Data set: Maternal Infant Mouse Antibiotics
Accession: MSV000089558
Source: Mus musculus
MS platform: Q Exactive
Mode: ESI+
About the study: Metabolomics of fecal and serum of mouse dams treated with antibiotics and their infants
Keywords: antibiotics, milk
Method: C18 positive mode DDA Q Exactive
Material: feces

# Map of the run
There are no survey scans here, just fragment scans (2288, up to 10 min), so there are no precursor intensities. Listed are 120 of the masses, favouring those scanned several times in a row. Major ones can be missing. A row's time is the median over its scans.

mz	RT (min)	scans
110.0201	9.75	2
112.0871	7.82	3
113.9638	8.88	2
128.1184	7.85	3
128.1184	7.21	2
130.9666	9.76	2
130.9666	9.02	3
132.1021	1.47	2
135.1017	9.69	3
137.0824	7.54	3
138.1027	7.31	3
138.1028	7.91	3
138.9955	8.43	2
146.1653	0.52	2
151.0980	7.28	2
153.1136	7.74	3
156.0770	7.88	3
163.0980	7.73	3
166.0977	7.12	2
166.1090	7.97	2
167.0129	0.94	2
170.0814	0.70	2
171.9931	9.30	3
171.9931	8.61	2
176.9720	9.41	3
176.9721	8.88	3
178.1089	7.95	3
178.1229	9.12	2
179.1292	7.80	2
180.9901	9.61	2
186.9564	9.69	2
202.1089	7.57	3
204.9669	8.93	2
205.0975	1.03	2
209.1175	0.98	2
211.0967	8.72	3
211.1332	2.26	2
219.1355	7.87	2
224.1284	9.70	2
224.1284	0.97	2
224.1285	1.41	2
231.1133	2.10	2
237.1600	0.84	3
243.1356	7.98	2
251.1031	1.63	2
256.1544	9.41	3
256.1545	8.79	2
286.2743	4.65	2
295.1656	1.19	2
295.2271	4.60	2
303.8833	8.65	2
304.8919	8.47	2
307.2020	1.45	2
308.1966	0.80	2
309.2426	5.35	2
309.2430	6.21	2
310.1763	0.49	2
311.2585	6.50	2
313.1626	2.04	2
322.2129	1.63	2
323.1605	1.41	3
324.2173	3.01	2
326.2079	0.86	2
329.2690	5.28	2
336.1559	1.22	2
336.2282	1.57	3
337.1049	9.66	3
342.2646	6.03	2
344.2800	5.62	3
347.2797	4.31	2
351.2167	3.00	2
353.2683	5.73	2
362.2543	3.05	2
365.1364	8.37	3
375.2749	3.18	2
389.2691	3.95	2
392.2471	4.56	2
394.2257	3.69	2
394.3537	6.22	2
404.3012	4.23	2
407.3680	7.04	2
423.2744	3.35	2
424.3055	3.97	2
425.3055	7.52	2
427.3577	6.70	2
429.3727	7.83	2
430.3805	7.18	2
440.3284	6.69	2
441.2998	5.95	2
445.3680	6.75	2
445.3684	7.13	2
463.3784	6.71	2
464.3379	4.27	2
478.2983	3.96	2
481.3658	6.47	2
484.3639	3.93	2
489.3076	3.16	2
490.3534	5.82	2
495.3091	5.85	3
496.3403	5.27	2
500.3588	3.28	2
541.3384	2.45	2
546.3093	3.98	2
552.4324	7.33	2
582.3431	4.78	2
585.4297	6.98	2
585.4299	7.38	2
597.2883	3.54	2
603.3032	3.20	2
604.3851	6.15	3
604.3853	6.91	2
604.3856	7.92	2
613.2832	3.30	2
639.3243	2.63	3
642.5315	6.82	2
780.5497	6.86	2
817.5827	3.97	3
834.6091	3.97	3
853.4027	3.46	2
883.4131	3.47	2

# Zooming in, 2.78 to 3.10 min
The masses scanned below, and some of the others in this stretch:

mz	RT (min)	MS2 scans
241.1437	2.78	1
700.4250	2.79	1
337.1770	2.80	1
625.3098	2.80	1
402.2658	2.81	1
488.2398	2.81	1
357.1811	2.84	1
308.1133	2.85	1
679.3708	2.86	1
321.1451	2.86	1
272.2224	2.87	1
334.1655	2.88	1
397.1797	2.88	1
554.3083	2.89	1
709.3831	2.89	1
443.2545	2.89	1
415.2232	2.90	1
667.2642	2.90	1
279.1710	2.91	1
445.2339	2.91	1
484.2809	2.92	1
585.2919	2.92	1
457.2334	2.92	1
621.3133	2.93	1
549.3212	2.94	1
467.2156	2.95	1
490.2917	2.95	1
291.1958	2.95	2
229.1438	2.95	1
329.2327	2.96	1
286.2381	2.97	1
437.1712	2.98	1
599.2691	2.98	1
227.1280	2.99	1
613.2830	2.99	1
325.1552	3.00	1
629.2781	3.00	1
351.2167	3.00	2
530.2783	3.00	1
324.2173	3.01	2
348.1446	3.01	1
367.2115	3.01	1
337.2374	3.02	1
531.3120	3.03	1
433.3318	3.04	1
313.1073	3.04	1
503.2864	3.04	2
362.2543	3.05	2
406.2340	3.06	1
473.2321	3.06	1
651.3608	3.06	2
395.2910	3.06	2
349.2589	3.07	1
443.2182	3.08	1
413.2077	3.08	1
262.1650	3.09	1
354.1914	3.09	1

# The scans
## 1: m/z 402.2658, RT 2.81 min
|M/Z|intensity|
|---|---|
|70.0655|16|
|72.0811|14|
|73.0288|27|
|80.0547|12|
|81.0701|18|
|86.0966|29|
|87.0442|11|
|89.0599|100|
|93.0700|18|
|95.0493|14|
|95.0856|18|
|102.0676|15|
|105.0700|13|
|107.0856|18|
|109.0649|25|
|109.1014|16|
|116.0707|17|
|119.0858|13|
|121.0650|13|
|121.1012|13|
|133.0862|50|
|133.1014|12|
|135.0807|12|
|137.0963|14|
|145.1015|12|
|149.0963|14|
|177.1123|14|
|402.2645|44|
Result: Fragments with one fitting formula: 149.0963 C10H13O+, 145.1015 C11H13+, 137.0963 C9H13O+, 135.0807 C9H11O+, 121.0650 C8H9O+, 119.0858 C9H11+, 116.0707 C5H10NO2+, 109.1014 C8H13+, 109.0649 C7H9O+, 107.0856 C8H11+, 105.0700 C8H9+, 95.0856 C7H11+, 95.0493 C6H7O+, 93.0700 C7H9+, 89.0599 C4H9O2+, 87.0442 C4H7O2+, 86.0966 C5H12N+, 81.0701 C6H9+, 73.0288 C3H5O2+, 72.0811 C4H10N+, 70.0655 C4H8N+. Possible markers: 89.0599 (polyethylene glycol unit), 86.0966 (leucine or isoleucine immonium), 70.0655 (proline immonium).

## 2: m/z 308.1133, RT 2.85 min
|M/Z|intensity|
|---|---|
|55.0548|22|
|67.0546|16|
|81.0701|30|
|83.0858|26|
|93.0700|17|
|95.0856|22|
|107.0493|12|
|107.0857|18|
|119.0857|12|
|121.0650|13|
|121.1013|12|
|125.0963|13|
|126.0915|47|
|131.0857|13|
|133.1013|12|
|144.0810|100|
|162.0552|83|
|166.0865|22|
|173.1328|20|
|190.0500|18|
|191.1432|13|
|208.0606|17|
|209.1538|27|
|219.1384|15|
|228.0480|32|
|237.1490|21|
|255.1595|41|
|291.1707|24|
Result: Neutral losses: C6H10O4 to 162.0552. Ranked ion formulas (unconfirmed): C15H18NO6+ 0.54. The first would be C15H17NO6 as [M+H]+. Assuming C15H18NO6+: fragments: 208.0606 C10H10NO4+, 190.0500 C10H8NO3+, 173.1328 C13H17+, 166.0865 C9H12NO2+, 162.0552 C9H8NO2+, 144.0810 C10H10N+, 131.0857 C10H11+, 126.0915 C7H12NO+, 125.0963 C8H13O+, 121.0650 C8H9O+, 119.0857 C9H11+, 107.0857 C8H11+, 107.0493 C7H7O+, 95.0856 C7H11+, 93.0700 C7H9+, 83.0858 C6H11+, 81.0701 C6H9+, 67.0546 C5H7+, 55.0548 C4H7+.

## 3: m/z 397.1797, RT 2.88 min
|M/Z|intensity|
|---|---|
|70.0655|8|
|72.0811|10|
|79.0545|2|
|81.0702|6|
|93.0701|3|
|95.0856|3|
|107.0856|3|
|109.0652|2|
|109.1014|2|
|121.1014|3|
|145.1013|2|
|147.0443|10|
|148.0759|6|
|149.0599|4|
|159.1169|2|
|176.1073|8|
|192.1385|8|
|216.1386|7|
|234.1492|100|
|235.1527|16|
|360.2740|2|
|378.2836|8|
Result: Tentative composition C19H29N2O5S+. Class: Carboxylic acids and derivatives.
Peak formulas, by exact mass:
  234.1492 = C14H20NO2+
  216.1386 = C14H18NO+
  192.1385 = C12H18NO+
  176.1073 = C11H14NO+
  149.0599 = C9H9O2+
  148.0759 = C9H10NO+
  147.0443 = C9H7O2+
  81.0702 = C6H9+
  72.0811 = C4H10N+
  70.0655 = C4H8N+

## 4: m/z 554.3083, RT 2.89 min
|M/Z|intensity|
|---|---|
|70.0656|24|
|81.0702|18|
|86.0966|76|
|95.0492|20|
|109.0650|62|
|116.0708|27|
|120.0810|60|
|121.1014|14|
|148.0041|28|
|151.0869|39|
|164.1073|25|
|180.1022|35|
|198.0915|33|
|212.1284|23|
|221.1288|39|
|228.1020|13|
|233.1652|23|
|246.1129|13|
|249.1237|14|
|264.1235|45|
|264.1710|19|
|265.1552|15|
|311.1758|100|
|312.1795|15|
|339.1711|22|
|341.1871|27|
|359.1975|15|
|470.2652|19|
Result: Fragments with one fitting formula: 164.1073 C10H14NO+, 151.0869 C8H11N2O+, 120.0810 C8H10N+, 116.0708 C5H10NO2+, 109.0650 C7H9O+, 95.0492 C6H7O+, 86.0966 C5H12N+, 81.0702 C6H9+, 70.0656 C4H8N+. Possible markers: 120.0810 (phenylalanine immonium), 86.0966 (leucine or isoleucine immonium), 70.0656 (proline immonium).

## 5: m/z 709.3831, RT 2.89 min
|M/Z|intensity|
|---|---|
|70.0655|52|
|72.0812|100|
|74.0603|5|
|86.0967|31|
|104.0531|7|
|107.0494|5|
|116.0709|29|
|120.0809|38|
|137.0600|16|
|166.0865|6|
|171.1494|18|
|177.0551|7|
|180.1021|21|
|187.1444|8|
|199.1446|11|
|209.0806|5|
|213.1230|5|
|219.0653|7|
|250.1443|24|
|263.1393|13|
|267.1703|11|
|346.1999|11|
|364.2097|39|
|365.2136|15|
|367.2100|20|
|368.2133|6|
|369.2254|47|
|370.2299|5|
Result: Tentative composition C39H49N8O5+.
Peak formulas, by exact mass:
  369.2254 = C16H29N6O4+
  367.2100 = C16H27N6O4+
  364.2097 = C16H26N7O3+
  346.1999 = C16H24N7O2+
  267.1703 = C14H23N2O3+
  263.1393 = C14H19N2O3+
  250.1443 = C14H20NO3+
  219.0653 = C12H11O4+
  213.1230 = C10H17N2O3+
  209.0806 = C11H13O4+
  199.1446 = C10H19N2O2+
  187.1444 = C9H19N2O2+
  180.1021 = C10H14NO2+
  177.0551 = C10H9O3+
  171.1494 = C9H19N2O+
  166.0865 = C9H12NO2+
  137.0600 = C8H9O2+
  120.0809 = C8H10N+
  116.0709 = C5H10NO2+
  107.0494 = C7H7O+
  86.0967 = C5H12N+
  74.0603 = C3H8NO+
  72.0812 = C4H10N+
  70.0655 = C4H8N+

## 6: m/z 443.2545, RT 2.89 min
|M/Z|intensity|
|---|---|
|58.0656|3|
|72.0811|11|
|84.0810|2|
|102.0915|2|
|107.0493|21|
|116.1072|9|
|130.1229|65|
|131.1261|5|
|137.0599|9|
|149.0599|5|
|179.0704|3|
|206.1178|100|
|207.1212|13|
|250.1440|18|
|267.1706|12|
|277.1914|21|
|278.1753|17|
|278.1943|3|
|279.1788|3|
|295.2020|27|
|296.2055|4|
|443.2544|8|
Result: Ion C25H35N2O5+, likely [M+H]+ of C25H34N2O5; structure open.
Peak formulas, by exact mass:
  443.2544 = precursor
  295.2020 = C16H27N2O3+
  278.1753 = C16H24NO3+
  277.1914 = C16H25N2O2+
  267.1706 = C14H23N2O3+
  250.1440 = C14H20NO3+
  206.1178 = C12H16NO2+
  149.0599 = C9H9O2+
  137.0599 = C8H9O2+
  130.1229 = C7H16NO+
  116.1072 = C6H14NO+
  107.0493 = C7H7O+
  72.0811 = C4H10N+
Chance of each structure for C25H34N2O5 [M+H]+:
  O=C(CCc1ccc(O)cc1)NCCCN(CCCCO)C(=O)CCc1ccc(O)cc1 (in silico) (18%)
  not listed (82%)

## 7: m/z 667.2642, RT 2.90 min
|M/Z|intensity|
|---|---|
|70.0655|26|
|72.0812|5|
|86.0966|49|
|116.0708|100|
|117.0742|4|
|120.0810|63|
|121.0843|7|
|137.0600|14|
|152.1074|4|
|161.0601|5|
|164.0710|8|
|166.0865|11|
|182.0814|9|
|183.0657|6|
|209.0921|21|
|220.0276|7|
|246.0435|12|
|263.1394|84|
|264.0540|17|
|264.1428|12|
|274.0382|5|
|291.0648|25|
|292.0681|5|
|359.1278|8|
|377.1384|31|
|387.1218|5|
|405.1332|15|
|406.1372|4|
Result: Tentative composition C30H43N4O11S+. Class: Carboxylic acids and derivatives.
Peak formulas, by exact mass:
  405.1332 = C16H25N2O8S+
  387.1218 = C16H23N2O7S+
  274.0382 = C10H12NO6S+
  264.0540 = C9H14NO6S+
  263.1394 = C14H19N2O3+
  246.0435 = C9H12NO5S+
  220.0276 = C7H10NO5S+
  209.0921 = C10H13N2O3+
  183.0657 = C9H11O4+
  182.0814 = C9H12NO3+
  166.0865 = C9H12NO2+
  164.0710 = C9H10NO2+
  161.0601 = C10H9O2+
  152.1074 = C9H14NO+
  137.0600 = C8H9O2+
  120.0810 = C8H10N+
  116.0708 = C5H10NO2+
  86.0966 = C5H12N+
  72.0812 = C4H10N+
  70.0655 = C4H8N+

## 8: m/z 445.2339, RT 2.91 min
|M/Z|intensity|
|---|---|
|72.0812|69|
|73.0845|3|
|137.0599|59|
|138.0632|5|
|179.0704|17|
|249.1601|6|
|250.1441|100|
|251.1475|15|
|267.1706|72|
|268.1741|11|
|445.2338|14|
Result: [M+H]+ of C24H32N2O6; best candidate, uncertain: JBIR-94, COc1cc(CCC(=O)NCCCCNC(=O)CCc2ccc(O)c(OC)c2)ccc1O. Class: Phenols.
Peak formulas, by exact mass:
  445.2338 = precursor
  267.1706 = C14H23N2O3+
  250.1441 = C14H20NO3+
  249.1601 = C14H21N2O2+
  179.0704 = C10H11O3+
  137.0599 = C8H9O2+
  72.0812 = C4H10N+
Chance of each structure for C24H32N2O6 [M+H]+:
  JBIR-94, COc1cc(CCC(=O)NCCCCNC(=O)CCc2ccc(O)c(OC)c2)ccc1O (70%)
  not listed (30%)

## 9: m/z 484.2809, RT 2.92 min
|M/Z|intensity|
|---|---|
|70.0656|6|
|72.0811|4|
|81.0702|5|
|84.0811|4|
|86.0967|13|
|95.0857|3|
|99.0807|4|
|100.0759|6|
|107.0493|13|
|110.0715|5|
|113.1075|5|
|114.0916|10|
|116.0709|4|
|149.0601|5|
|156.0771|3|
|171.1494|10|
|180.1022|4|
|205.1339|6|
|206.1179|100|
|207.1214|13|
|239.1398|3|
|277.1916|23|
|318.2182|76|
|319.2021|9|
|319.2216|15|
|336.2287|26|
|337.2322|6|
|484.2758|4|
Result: [M+H]+ of C27H37N3O5; best candidate, uncertain: CC(=O)NCCCCN(CCCNC(=O)CCc1ccc(O)cc1)C(=O)CCc1ccc(O)cc1.
Peak formulas, by exact mass:
  484.2758 = precursor
  336.2287 = C18H30N3O3+
  319.2021 = C18H27N2O3+
  318.2182 = C18H28N3O2+
  277.1916 = C16H25N2O2+
  206.1179 = C12H16NO2+
  205.1339 = C12H17N2O+
  171.1494 = C9H19N2O+
  149.0601 = C9H9O2+
  114.0916 = C6H12NO+
  113.1075 = C6H13N2+
  110.0715 = C5H8N3+
  107.0493 = C7H7O+
  100.0759 = C5H10NO+
  86.0967 = C5H12N+
  81.0702 = C6H9+
  72.0811 = C4H10N+
  70.0656 = C4H8N+
Chance of each structure for C27H37N3O5 [M+H]+:
  CC(=O)NCCCCN(CCCNC(=O)CCc1ccc(O)cc1)C(=O)CCc1ccc(O)cc1 (64%)
  not listed (36%)

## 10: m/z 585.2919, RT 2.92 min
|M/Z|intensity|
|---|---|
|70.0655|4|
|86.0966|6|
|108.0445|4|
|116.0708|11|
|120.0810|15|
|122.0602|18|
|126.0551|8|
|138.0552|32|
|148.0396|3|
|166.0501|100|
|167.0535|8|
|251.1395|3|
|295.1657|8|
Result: Tentative composition C30H41N4O8+. This ion alone may not settle the call.
Peak formulas, by exact mass:
  295.1657 = C15H23N2O4+
  166.0501 = C8H8NO3+
  138.0552 = C7H8NO2+
  126.0551 = C6H8NO2+
  122.0602 = C7H8NO+
  120.0810 = C8H10N+
  116.0708 = C5H10NO2+
  86.0966 = C5H12N+
  70.0655 = C4H8N+

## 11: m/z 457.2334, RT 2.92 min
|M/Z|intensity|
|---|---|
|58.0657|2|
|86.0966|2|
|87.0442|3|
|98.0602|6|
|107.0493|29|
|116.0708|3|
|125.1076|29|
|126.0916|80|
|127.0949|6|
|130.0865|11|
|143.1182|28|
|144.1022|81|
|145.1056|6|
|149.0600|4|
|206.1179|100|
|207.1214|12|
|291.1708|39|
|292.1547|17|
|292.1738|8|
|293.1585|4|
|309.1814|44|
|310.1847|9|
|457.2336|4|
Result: Tentative composition C25H33N2O6+.
Peak formulas, by exact mass:
  457.2336 = precursor
  309.1814 = C16H25N2O4+
  292.1547 = C16H22NO4+
  291.1708 = C16H23N2O3+
  206.1179 = C12H16NO2+
  149.0600 = C9H9O2+
  144.1022 = C7H14NO2+
  143.1182 = C7H15N2O+
  130.0865 = C6H12NO2+
  126.0916 = C7H12NO+
  125.1076 = C7H13N2+
  107.0493 = C7H7O+
  98.0602 = C5H8NO+
Chance of each structure for C25H32N2O6 [M+H]+:
  O=C(O)CCCN(CCCNC(=O)CCc1ccc(O)cc1)C(=O)CCc1ccc(O)cc1 (in silico) (12%)
  not listed (88%)

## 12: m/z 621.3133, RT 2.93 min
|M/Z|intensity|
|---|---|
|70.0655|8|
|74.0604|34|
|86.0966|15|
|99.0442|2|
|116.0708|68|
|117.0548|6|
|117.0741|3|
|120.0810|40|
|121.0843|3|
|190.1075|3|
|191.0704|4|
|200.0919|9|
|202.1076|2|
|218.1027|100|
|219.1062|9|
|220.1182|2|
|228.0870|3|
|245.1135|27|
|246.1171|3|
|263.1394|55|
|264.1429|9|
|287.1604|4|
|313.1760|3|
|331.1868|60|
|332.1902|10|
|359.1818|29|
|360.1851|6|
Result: Ion C30H45N4O10+, likely [M+H]+ of C30H44N4O10; structure open.
Peak formulas, by exact mass:
  359.1818 = C16H27N2O7+
  331.1868 = C15H27N2O6+
  263.1394 = C14H19N2O3+
  245.1135 = C10H17N2O5+
  218.1027 = C9H16NO5+
  200.0919 = C9H14NO4+
  120.0810 = C8H10N+
  117.0548 = C5H9O3+
  116.0708 = C5H10NO2+
  86.0966 = C5H12N+
  74.0604 = C3H8NO+
  70.0655 = C4H8N+

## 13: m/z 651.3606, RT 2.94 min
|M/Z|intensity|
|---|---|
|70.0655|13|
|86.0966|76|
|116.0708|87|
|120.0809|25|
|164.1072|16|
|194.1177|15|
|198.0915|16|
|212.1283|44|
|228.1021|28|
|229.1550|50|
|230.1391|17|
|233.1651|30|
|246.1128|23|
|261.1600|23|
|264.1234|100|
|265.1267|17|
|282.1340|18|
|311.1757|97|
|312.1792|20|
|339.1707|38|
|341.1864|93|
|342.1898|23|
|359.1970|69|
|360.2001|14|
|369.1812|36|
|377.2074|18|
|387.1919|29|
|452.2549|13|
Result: Tentative composition C32H51N4O10+.
Peak formulas, by exact mass:
  452.2549 = C28H36O5+•
  387.1919 = C21H27N2O5+
  377.2074 = C20H29N2O5+
  369.1812 = C21H25N2O4+
  359.1970 = C20H27N2O4+
  341.1864 = C20H25N2O3+
  339.1707 = C20H23N2O3+
  311.1757 = C19H23N2O2+
  282.1340 = C14H20NO5+
  264.1234 = C14H18NO4+
  261.1600 = C15H21N2O2+
  246.1128 = C14H16NO3+
  233.1651 = C14H21N2O+
  230.1391 = C11H20NO4+
  229.1550 = C11H21N2O3+
  228.1021 = C14H14NO2+
  212.1283 = C11H18NO3+
  198.0915 = C13H12NO+
  194.1177 = C11H16NO2+
  164.1072 = C10H14NO+
  120.0809 = C8H10N+
  116.0708 = C5H10NO2+
  86.0966 = C5H12N+
  70.0655 = C4H8N+

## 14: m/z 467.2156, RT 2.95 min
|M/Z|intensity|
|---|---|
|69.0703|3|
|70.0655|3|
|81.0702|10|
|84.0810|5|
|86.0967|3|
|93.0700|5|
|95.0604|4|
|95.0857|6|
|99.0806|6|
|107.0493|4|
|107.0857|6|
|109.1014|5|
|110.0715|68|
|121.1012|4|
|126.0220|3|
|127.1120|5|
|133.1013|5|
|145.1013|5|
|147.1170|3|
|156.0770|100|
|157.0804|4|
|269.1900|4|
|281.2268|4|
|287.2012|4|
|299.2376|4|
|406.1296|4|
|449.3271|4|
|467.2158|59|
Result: Elutes with scan 8, and the two masses fit one molecule, C24H32N2O6, as [M+H]+ there and [M+Na]+ here. The ion is then C24H32N2NaO6+.

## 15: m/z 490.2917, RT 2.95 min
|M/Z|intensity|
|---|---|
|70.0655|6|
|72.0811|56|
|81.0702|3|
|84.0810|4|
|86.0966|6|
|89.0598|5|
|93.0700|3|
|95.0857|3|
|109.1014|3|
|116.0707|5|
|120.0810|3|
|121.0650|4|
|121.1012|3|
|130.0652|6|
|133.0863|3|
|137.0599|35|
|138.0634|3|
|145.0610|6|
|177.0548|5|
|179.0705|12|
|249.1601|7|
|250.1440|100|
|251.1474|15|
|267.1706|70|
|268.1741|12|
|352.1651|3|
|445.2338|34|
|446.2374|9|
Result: Tentative composition C26H40N3O6+.
Peak formulas, by exact mass:
  445.2338 = C24H33N2O6+ loss of C2H7N
  267.1706 = C14H23N2O3+
  250.1440 = C14H20NO3+
  249.1601 = C14H21N2O2+
  179.0705 = C10H11O3+
  177.0548 = C10H9O3+
  145.0610 = C5H9N2O3+
  137.0599 = C8H9O2+
  130.0652 = C9H8N+
  121.0650 = C8H9O+
  116.0707 = C5H10NO2+
  86.0966 = C5H12N+
  72.0811 = C4H10N+
  70.0655 = C4H8N+

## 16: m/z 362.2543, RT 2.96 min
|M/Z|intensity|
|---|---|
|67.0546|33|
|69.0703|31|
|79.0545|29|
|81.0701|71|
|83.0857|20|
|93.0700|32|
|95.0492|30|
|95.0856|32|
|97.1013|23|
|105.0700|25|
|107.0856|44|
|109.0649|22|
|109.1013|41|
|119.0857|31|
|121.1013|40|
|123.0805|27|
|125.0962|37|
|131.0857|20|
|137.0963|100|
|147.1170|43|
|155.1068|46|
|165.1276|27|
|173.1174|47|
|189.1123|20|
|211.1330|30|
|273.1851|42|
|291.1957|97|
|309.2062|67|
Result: Ion C18H36NO6+, likely [M+NH4]+ of C18H32O6; structure open.
Peak formulas, by exact mass:
  309.2062 = C18H29O4+ loss of 2 H2O + NH3
  291.1957 = C18H27O3+
  273.1851 = C18H25O2+
  189.1123 = C9H17O4+
  173.1174 = C9H17O3+
  165.1276 = C11H17O+
  155.1068 = C9H15O2+
  147.1170 = C11H15+
  137.0963 = C9H13O+
  131.0857 = C10H11+
  125.0962 = C8H13O+
  123.0805 = C8H11O+
  119.0857 = C9H11+
  109.1013 = C8H13+
  109.0649 = C7H9O+
  107.0856 = C8H11+
  105.0700 = C8H9+
  97.1013 = C7H13+
  95.0856 = C7H11+
  95.0492 = C6H7O+
  93.0700 = C7H9+
  83.0857 = C6H11+
  81.0701 = C6H9+
  79.0545 = C6H7+
  69.0703 = C5H9+
  67.0546 = C5H7+
Chance of each structure for C18H32O6 [M+NH4]+:
  delta14-10-PhytoF, CCC(O)C=CC1OC(C(O)CCCCCCCC(=O)O)CC1O (13%)
  delta14-9-PhytoF, CCC(O)C=CC(O)C1CC(O)C(CCCCCCCC(=O)O)O1 (9%)
  delta10-13-PhytoF, CCC1OC(C(O)C=CC(O)CCCCCCCC(=O)O)CC1O (4%)
  FA 18:2+4O, CCC(O)C1CC(O)C(C=CC(O)CCCCCCCC(=O)O)O1 (4%)
  not listed (70%)

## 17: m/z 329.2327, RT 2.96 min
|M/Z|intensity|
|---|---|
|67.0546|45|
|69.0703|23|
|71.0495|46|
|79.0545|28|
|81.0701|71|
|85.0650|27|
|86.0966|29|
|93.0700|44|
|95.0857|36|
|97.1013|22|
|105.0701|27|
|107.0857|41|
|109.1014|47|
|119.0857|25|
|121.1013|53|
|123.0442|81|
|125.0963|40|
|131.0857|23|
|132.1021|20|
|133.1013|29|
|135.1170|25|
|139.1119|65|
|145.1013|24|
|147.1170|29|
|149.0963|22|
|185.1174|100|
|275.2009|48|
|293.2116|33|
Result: Neutral losses: 2 H2O to 293.2116, 3 H2O to 275.2009. Fragments with one fitting formula: 139.1119 C9H15O+, 125.0963 C8H13O+, 123.0442 C7H7O2+, 119.0857 C9H11+, 109.1014 C8H13+, 107.0857 C8H11+, 105.0701 C8H9+, 97.1013 C7H13+, 95.0857 C7H11+, 93.0700 C7H9+, 86.0966 C5H12N+, 85.0650 C5H9O+, 81.0701 C6H9+, 79.0545 C6H7+, 71.0495 C4H7O+, 69.0703 C5H9+, 67.0546 C5H7+. Possible markers: 86.0966 (leucine or isoleucine immonium).

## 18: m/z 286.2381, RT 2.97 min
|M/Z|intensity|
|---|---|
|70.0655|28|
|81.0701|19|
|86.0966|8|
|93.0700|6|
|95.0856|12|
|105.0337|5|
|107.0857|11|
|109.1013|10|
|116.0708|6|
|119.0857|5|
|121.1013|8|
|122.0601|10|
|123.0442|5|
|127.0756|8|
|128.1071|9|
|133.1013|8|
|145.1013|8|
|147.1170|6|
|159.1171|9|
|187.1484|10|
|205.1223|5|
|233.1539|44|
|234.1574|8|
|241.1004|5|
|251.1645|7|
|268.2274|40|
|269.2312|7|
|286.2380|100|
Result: Composition C16H32NO3+; not identified further. A better scan would help confirm this.
Peak formulas, by exact mass:
  286.2380 = precursor
  268.2274 = C16H30NO2+ loss of H2O
  187.1484 = C14H19+
  147.1170 = C11H15+
  145.1013 = C11H13+
  128.1071 = C7H14NO+
  127.0756 = C7H11O2+
  123.0442 = C7H7O2+
  122.0601 = C7H8NO+
  119.0857 = C9H11+
  116.0708 = C5H10NO2+
  109.1013 = C8H13+
  107.0857 = C8H11+
  105.0337 = C7H5O+
  95.0856 = C7H11+
  93.0700 = C7H9+
  86.0966 = C5H12N+
  81.0701 = C6H9+
  70.0655 = C4H8N+

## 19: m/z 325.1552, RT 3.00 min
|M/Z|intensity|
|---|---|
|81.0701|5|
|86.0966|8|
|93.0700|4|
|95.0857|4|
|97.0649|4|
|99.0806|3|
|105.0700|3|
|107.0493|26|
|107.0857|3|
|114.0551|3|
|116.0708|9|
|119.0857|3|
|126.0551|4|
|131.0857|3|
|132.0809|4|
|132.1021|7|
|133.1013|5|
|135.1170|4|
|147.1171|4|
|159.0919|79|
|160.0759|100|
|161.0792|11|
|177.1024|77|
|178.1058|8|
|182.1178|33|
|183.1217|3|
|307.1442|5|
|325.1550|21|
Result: [M+H]+ of C19H20N2O3; best candidate, uncertain: O=C(CCc1ccc(O)cc1)NCCc1c[nH]c2ccc(O)cc12. Class: Indoles and derivatives.
Peak formulas, by exact mass:
  325.1550 = precursor
  307.1442 = C19H19N2O2+ loss of H2O
  182.1178 = C10H16NO2+
  177.1024 = C10H13N2O+
  160.0759 = C10H10NO+
  159.0919 = C10H11N2+
  132.1021 = C6H14NO2+
  116.0708 = C5H10NO2+
  107.0493 = C7H7O+
  93.0700 = C7H9+
  86.0966 = C5H12N+
  81.0701 = C6H9+
Chance of each structure for C19H20N2O3 [M+H]+:
  O=C(CCc1ccc(O)cc1)NCCc1c[nH]c2ccc(O)cc12 (56%)
  not listed (44%)

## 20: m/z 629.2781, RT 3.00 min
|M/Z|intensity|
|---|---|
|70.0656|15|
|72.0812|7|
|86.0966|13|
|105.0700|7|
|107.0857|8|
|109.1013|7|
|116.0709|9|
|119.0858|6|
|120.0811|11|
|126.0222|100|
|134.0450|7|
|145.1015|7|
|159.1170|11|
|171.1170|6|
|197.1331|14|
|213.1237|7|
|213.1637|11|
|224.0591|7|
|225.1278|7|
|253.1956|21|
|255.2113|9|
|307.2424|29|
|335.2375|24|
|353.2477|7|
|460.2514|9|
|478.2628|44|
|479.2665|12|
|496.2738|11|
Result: Ion C26H49N2O11S2+, likely [M+NH4]+ of C26H45NO11S2; structure open. Class: Steroids and steroid derivatives.
Peak formulas, by exact mass:
  255.2113 = C19H27+
  253.1956 = C19H25+
  224.0591 = C7H14NO5S+
  213.1637 = C16H21+
  213.1237 = C10H17N2O3+
  197.1331 = C15H17+
  171.1170 = C13H15+
  159.1170 = C12H15+
  145.1015 = C11H13+
  134.0450 = C4H8NO4+
  126.0222 = C2H8NO3S+
  120.0811 = C8H10N+
  119.0858 = C9H11+
  116.0709 = C5H10NO2+
  109.1013 = C8H13+
  107.0857 = C8H11+
  105.0700 = C8H9+
  86.0966 = C5H12N+
  72.0812 = C4H10N+
  70.0656 = C4H8N+

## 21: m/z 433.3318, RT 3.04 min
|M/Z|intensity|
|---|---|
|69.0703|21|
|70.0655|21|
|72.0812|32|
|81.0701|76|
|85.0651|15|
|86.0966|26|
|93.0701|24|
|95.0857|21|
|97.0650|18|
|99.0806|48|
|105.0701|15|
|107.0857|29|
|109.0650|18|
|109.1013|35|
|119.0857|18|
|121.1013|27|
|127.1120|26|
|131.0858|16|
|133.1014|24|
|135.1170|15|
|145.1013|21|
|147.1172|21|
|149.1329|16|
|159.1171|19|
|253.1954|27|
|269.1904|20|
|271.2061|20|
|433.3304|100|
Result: Fragments with one fitting formula: 159.1171 C12H15+, 149.1329 C11H17+, 147.1172 C11H15+, 145.1013 C11H13+, 131.0858 C10H11+, 127.1120 C8H15O+, 119.0857 C9H11+, 109.1013 C8H13+, 109.0650 C7H9O+, 107.0857 C8H11+, 105.0701 C8H9+, 99.0806 C6H11O+, 97.0650 C6H9O+, 95.0857 C7H11+, 93.0701 C7H9+, 86.0966 C5H12N+, 85.0651 C5H9O+, 81.0701 C6H9+, 72.0812 C4H10N+, 70.0655 C4H8N+, 69.0703 C5H9+. Possible markers: 86.0966 (leucine or isoleucine immonium), 70.0655 (proline immonium).

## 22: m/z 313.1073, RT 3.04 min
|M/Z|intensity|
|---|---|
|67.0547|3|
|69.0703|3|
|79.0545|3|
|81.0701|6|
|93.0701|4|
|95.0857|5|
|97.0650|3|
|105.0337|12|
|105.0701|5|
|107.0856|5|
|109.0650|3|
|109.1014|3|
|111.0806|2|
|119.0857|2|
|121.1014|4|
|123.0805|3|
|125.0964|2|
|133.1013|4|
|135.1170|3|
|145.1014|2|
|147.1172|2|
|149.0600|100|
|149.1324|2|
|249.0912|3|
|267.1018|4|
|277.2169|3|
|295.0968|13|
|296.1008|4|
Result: Composition C18H17O5+; not identified further.
Peak formulas, by exact mass:
  295.0968 = C18H15O4+ loss of H2O
  267.1018 = C17H15O3+ loss of CH2O2
  149.0600 = C9H9O2+
  107.0856 = C8H11+
  105.0701 = C8H9+
  105.0337 = C7H5O+
  95.0857 = C7H11+
  93.0701 = C7H9+
  81.0701 = C6H9+

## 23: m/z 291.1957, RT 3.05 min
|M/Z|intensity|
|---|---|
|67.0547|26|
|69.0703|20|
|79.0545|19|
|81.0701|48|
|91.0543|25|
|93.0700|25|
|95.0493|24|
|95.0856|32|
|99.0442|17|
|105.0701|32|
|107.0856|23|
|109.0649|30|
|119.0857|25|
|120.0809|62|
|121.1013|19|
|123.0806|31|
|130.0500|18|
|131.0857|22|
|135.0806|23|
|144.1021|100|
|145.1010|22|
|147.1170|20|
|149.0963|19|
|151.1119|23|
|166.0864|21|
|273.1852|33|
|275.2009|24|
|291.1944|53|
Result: Neutral losses: H2O to 273.1852. Fragments with one fitting formula: 151.1119 C10H15O+, 149.0963 C10H13O+, 147.1170 C11H15+, 145.1010 C11H13+, 135.0806 C9H11O+, 131.0857 C10H11+, 123.0806 C8H11O+, 119.0857 C9H11+, 109.0649 C7H9O+, 107.0856 C8H11+, 105.0701 C8H9+, 99.0442 C5H7O2+, 95.0856 C7H11+, 95.0493 C6H7O+, 93.0700 C7H9+, 91.0543 C7H7+, 81.0701 C6H9+, 79.0545 C6H7+, 69.0703 C5H9+, 67.0547 C5H7+. Possible markers: 91.0543 (benzyl or tropylium).

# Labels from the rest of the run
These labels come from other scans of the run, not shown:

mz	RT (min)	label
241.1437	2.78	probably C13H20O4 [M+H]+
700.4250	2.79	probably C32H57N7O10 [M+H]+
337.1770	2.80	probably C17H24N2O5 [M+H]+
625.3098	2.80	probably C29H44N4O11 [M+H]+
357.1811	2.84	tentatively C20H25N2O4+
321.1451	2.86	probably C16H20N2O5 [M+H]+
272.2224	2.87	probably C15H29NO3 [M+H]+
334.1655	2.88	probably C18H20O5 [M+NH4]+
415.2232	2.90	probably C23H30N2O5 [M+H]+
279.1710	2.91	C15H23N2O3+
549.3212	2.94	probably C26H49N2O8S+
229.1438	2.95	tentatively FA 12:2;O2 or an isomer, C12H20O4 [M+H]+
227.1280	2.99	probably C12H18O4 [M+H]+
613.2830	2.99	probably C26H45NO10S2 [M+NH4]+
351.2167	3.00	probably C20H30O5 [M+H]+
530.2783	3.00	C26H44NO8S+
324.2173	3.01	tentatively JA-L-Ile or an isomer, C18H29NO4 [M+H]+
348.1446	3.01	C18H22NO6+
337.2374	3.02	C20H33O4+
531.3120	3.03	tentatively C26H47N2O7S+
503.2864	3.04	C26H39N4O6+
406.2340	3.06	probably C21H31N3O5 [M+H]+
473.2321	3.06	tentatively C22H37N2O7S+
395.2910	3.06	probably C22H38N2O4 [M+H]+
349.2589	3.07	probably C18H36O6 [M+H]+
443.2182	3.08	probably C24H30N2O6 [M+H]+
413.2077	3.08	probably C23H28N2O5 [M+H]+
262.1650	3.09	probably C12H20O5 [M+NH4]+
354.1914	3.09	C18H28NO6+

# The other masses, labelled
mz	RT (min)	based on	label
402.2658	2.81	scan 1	no label
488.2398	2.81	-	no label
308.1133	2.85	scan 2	no label
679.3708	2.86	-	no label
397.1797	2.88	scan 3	tentatively C19H29N2O5S+
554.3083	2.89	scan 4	no label
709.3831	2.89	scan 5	tentatively C39H49N8O5+
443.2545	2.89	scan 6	probably C25H34N2O5 [M+H]+
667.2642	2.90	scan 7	tentatively C30H43N4O11S+
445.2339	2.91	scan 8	tentatively JBIR-94, C24H32N2O6 [M+H]+
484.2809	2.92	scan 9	tentatively CC(=O)NCCCCN(CCCNC(=O)CCc1ccc(O)cc1)C(=O)CCc1ccc(O)cc1, C27H37N3O5 [M+H]+
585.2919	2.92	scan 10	tentatively C30H41N4O8+
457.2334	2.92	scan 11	tentatively C25H33N2O6+
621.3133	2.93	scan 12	probably C30H44N4O10 [M+H]+
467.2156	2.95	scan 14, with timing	probably [M+Na]+ of the molecule that gives 445.2339 (tentatively JBIR-94)
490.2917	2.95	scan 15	tentatively C26H40N3O6+
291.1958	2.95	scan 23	no label
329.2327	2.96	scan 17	no label
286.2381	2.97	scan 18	probably C16H32NO3+
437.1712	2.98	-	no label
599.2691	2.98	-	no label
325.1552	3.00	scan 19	tentatively O=C(CCc1ccc(O)cc1)NCCc1c[nH]c2ccc(O)cc12, C19H20N2O3 [M+H]+
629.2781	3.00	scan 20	probably C26H45NO11S2 [M+NH4]+
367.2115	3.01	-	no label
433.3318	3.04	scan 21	no label
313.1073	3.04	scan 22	C18H17O5+
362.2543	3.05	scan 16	probably C18H32O6 [M+NH4]+
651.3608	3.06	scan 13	tentatively C32H51N4O10+

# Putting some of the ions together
- At 2.91 min, 2 masses probably come from one molecule, tentatively JBIR-94 (C24H32N2O6): 445.2339 [M+H]+ and 467.2156 [M+Na]+.